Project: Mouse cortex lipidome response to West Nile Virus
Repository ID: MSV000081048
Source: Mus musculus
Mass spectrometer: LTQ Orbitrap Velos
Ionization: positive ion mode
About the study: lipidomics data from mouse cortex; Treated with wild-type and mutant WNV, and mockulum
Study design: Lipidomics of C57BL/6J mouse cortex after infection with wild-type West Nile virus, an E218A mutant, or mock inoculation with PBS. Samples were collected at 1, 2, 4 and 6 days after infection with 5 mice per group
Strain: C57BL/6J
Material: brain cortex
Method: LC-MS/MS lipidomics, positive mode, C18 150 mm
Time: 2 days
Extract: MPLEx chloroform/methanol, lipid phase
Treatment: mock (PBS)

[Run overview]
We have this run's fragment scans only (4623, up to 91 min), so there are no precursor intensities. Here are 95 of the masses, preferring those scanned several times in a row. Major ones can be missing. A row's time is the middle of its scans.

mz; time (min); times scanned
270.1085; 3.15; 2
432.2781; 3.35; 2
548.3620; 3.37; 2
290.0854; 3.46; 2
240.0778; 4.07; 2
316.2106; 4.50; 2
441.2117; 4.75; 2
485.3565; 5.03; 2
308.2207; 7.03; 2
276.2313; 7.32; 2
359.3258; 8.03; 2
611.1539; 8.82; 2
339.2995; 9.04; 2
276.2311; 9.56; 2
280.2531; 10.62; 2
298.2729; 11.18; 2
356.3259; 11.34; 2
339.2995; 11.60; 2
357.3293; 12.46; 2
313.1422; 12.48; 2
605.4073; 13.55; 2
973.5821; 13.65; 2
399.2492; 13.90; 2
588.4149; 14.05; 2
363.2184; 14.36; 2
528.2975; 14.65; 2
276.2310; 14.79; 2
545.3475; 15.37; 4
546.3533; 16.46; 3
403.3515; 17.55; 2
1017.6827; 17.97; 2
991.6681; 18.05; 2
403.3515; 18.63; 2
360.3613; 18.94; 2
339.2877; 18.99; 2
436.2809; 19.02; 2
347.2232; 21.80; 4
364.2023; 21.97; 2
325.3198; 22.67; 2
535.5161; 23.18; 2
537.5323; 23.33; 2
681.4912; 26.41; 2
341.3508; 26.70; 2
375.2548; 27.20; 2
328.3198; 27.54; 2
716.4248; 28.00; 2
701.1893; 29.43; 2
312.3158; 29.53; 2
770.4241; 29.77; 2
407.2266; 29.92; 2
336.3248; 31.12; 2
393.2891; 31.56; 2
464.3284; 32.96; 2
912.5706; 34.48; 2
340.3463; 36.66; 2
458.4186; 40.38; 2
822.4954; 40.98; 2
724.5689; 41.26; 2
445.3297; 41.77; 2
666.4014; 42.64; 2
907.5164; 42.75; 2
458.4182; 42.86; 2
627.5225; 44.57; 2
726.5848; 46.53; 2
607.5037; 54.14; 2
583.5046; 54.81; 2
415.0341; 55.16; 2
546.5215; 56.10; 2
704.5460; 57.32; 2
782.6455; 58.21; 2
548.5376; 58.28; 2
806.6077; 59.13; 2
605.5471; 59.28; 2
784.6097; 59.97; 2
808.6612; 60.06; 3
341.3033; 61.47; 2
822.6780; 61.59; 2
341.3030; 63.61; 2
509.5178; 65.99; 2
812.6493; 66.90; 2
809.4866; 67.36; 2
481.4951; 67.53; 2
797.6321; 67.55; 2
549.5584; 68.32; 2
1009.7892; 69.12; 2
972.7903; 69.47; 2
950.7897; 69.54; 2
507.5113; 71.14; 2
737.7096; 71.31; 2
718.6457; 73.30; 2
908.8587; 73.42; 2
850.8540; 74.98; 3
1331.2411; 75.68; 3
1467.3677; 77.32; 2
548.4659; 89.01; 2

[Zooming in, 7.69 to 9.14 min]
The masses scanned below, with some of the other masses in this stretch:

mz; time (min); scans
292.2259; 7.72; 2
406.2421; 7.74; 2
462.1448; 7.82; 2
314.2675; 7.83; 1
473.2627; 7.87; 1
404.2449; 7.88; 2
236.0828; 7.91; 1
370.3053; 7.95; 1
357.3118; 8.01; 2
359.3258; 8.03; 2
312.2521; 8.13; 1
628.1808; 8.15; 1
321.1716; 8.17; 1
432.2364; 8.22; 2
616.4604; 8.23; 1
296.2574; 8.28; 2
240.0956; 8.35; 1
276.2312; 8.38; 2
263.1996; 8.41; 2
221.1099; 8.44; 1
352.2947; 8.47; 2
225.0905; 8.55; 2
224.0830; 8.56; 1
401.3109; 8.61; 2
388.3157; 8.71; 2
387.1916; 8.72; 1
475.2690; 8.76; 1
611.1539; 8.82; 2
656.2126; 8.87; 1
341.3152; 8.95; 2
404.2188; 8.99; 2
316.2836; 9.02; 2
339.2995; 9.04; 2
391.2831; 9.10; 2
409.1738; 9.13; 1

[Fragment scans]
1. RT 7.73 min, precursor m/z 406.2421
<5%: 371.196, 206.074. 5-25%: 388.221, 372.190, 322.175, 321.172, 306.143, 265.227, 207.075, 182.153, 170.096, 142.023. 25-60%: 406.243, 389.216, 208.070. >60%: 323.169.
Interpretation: Neutral losses: NH3 to 389.216. Small ions: 170.096 C12H12N+. No confident formula. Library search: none.

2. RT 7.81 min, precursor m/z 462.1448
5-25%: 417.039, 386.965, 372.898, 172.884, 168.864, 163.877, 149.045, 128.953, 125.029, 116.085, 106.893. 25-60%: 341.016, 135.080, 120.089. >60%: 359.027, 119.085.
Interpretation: Small ions: 135.080 C9H11O+, 119.085 C9H11+. No confident formula. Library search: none.

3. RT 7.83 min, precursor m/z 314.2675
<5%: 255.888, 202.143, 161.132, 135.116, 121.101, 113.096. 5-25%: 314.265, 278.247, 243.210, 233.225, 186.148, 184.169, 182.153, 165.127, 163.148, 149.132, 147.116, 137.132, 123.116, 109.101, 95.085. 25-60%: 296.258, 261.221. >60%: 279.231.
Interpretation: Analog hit: FA 18:2;O | [M+H]+ | delta +17.0265 | +H3N. Ion formula C18H36NO3+. The scaffold is a hypothesis.
Assigned peaks: 95.085 C7H11+; 109.101 C8H13+; 121.101 C9H13+; 123.116 C9H15+; 135.116 C10H15+; 137.132 C10H17+; 147.116 C11H15+; 149.132 C11H17+; 161.132 C12H17+; 163.148 C12H19+; 165.127 C11H17O+; 182.153 C11H20NO+; 184.169 C11H22NO+; 233.225 C17H29+; 243.210 C18H27+; 261.221 C18H29O+; 278.247 C18H32NO+; 279.231 C18H31O2+; 296.258 C18H34NO2+; 314.265 precursor

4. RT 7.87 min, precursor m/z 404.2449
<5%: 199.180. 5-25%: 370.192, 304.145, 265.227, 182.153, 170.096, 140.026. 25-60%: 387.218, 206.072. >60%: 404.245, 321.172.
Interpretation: Neutral losses: NH3 to 387.218. Small ions: 170.096 C12H12N+. Candidate ion formulas, none certain: C23H35ClN3O+, score 0.45. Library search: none.

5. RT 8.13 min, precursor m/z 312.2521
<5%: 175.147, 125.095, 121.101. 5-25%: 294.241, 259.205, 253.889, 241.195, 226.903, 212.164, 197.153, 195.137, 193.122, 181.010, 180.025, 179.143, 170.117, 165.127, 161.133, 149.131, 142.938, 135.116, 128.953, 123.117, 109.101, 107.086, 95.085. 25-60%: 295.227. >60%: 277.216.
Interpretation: The ion is C18H34NO3+. Estimated probability 1.00.
Assigned peaks: 95.085 C7H11+; 107.086 C8H11+; 109.101 C8H13+; 121.101 C9H13+; 123.117 C9H15+; 125.095 C8H13O+; 135.116 C10H15+; 149.131 C11H17+; 165.127 C11H17O+; 170.117 C9H16NO2+; 179.143 C12H19O+; 195.137 C12H19O2+; 197.153 C12H21O2+; 212.164 C12H22NO2+; 241.195 C18H25+; 259.205 C18H27O+; 277.216 C18H29O2+; 294.241 C18H32NO2+; 295.227 C18H31O3+

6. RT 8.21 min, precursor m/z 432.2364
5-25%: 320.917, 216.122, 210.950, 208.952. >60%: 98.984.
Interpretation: Tentative composition C24H34NO6+. This scan alone may not settle the call. Some main peaks are unassigned, so the spectrum may be mixed.

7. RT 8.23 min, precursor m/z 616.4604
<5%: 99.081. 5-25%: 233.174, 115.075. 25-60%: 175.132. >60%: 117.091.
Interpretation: PPG (10), CC(O)COC(C)COC(C)COC(C)COC(C)COC(C)COC(C)COC(C)COC(C)COC(C)CO or a close isomer (C30H62O11, [M+NH4]+). Estimated probability 0.94. Likely class: Organooxygen compounds.
Assigned peaks: 99.081 C6H11O+; 115.075 C6H11O2+; 117.091 C6H13O2+; 175.132 C9H19O3+; 233.174 C12H25O4+
Possible structures for C30H62O11 [M+NH4]+ (probability): PPG (10), CC(O)COC(C)COC(C)COC(C)COC(C)COC(C)COC(C)COC(C)COC(C)COC(C)CO (0.47); CC(O)COC(C)COC(C)COC(C)COC(C)COCC(C)OCC(C)OCC(C)OCC(C)OCC(C)O (0.10); none of these (0.43)

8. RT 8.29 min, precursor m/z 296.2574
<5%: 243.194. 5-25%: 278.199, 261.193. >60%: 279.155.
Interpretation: Tentative composition C18H34NO2+. This ion alone may not settle the call. Some main peaks are unassigned, so the spectrum may be mixed.

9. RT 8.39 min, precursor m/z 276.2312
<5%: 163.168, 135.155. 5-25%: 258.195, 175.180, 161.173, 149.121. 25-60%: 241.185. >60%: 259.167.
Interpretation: The ion is C18H30NO+. This scan alone may not settle the call. Some main peaks are unassigned, so the spectrum may be mixed.

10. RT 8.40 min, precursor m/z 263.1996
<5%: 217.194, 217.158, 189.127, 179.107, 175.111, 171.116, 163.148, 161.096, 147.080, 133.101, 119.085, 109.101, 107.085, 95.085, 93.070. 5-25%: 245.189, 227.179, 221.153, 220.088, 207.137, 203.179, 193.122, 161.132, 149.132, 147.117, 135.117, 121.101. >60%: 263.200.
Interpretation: The ion is C17H27O2+. Estimated probability 1.00.
Assigned peaks: 93.070 C7H9+; 95.085 C7H11+; 107.085 C8H11+; 109.101 C8H13+; 119.085 C9H11+; 121.101 C9H13+; 133.101 C10H13+; 135.117 C10H15+; 147.080 C10H11O+; 147.117 C11H15+; 149.132 C11H17+; 161.096 C11H13O+; 161.132 C12H17+; 163.148 C12H19+; 175.111 C12H15O+; 179.107 C11H15O2+; 189.127 C13H17O+; 193.122 C12H17O2+; 203.179 C15H23+; 207.137 C13H19O2+; 217.158 C15H21O+; 217.194 C16H25+; 221.153 C14H21O2+; 227.179 C17H23+; 245.189 C17H25O+; 263.200 precursor

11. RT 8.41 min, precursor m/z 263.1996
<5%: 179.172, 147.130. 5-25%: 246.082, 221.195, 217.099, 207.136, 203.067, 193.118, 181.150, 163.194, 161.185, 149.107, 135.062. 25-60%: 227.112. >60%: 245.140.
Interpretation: The ion is C17H27O2+. This scan alone may not settle the call. Some main peaks are unassigned, so the spectrum may be mixed.

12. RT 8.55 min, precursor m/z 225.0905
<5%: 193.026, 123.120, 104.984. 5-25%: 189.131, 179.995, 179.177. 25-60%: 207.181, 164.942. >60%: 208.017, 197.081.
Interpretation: Tentative composition C15H13O2+. This scan alone may not settle the call. Some main peaks are unassigned, so the spectrum may be mixed.

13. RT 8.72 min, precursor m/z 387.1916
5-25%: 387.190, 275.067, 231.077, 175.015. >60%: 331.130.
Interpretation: Neutral losses: C4H8 to 331.130. Candidate ion formulas, none certain: C19H32O6P+, score 0.48. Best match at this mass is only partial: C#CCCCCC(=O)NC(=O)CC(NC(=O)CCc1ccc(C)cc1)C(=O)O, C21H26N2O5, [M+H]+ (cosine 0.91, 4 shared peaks).

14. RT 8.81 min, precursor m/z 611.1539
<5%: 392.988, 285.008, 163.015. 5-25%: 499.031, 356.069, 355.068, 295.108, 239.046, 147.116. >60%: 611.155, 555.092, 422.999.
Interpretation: Neutral losses: C4H8 to 555.092. Small ions: 147.116 C11H15+. No confident formula. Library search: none.

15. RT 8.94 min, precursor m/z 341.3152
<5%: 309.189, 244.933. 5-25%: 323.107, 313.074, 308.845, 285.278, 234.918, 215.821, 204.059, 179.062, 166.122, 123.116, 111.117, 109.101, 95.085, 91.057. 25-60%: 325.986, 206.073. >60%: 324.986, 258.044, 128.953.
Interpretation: Small ions: 123.116 C9H15+, 109.101 C8H13+, 95.085 C7H11+. No confident formula. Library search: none.

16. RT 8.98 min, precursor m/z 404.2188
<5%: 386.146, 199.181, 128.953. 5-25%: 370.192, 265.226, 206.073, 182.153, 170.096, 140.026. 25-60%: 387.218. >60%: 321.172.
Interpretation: Small ions: 170.096 C12H12N+. Candidate ion formulas, none certain: C18H34N3O5S+, score 0.22. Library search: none.

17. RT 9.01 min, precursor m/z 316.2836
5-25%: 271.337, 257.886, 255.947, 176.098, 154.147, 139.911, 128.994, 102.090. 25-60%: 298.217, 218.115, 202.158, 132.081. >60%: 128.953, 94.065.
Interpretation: Tentative composition C18H38NO3+.

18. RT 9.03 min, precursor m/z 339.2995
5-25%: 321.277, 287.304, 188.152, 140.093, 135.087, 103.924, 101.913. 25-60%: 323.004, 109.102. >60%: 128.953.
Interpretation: Tentative composition C20H39N2O2+. This scan alone may not settle the call.

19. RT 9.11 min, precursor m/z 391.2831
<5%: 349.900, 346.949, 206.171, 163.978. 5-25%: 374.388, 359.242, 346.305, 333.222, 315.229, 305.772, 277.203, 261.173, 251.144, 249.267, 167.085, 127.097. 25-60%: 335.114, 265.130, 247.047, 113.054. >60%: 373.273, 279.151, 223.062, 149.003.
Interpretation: Tentative composition C24H39O4+. Some main peaks are unassigned, so the spectrum may be mixed.

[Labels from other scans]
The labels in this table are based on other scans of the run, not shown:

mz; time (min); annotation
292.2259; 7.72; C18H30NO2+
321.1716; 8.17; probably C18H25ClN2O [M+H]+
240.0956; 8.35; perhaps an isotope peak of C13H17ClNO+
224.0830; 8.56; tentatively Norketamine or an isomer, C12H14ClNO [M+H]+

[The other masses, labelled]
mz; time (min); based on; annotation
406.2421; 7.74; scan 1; no label
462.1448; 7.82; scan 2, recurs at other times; no label (perhaps background, or a peak's tail)
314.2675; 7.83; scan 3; C18H36NO3+
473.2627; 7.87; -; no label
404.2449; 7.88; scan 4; no label
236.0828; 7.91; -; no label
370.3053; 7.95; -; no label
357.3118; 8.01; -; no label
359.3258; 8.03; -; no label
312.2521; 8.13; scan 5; C18H34NO3+
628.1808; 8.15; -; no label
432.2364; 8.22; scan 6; tentatively C24H34NO6+ (the spectrum may be mixed)
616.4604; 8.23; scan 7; PPG (10) or an isomer, C30H62O11 [M+NH4]+, usually a lab contaminant
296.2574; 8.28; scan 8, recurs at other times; tentatively C18H34NO2+ (the spectrum may be mixed) (perhaps background, or a peak's tail)
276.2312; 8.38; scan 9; probably C18H30NO+ (the spectrum may be mixed)
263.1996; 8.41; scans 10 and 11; C17H27O2+
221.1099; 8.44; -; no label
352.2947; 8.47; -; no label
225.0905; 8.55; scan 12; tentatively C15H13O2+ (the spectrum may be mixed)
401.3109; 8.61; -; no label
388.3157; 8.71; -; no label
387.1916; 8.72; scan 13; no label
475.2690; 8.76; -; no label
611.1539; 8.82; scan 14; no label
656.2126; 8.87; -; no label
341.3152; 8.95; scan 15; no label
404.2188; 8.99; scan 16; no label
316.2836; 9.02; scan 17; tentatively C18H38NO3+
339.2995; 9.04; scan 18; tentatively C20H39N2O2+
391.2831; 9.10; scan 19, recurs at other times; tentatively C24H39O4+ (the spectrum may be mixed) (perhaps background, or a peak's tail)
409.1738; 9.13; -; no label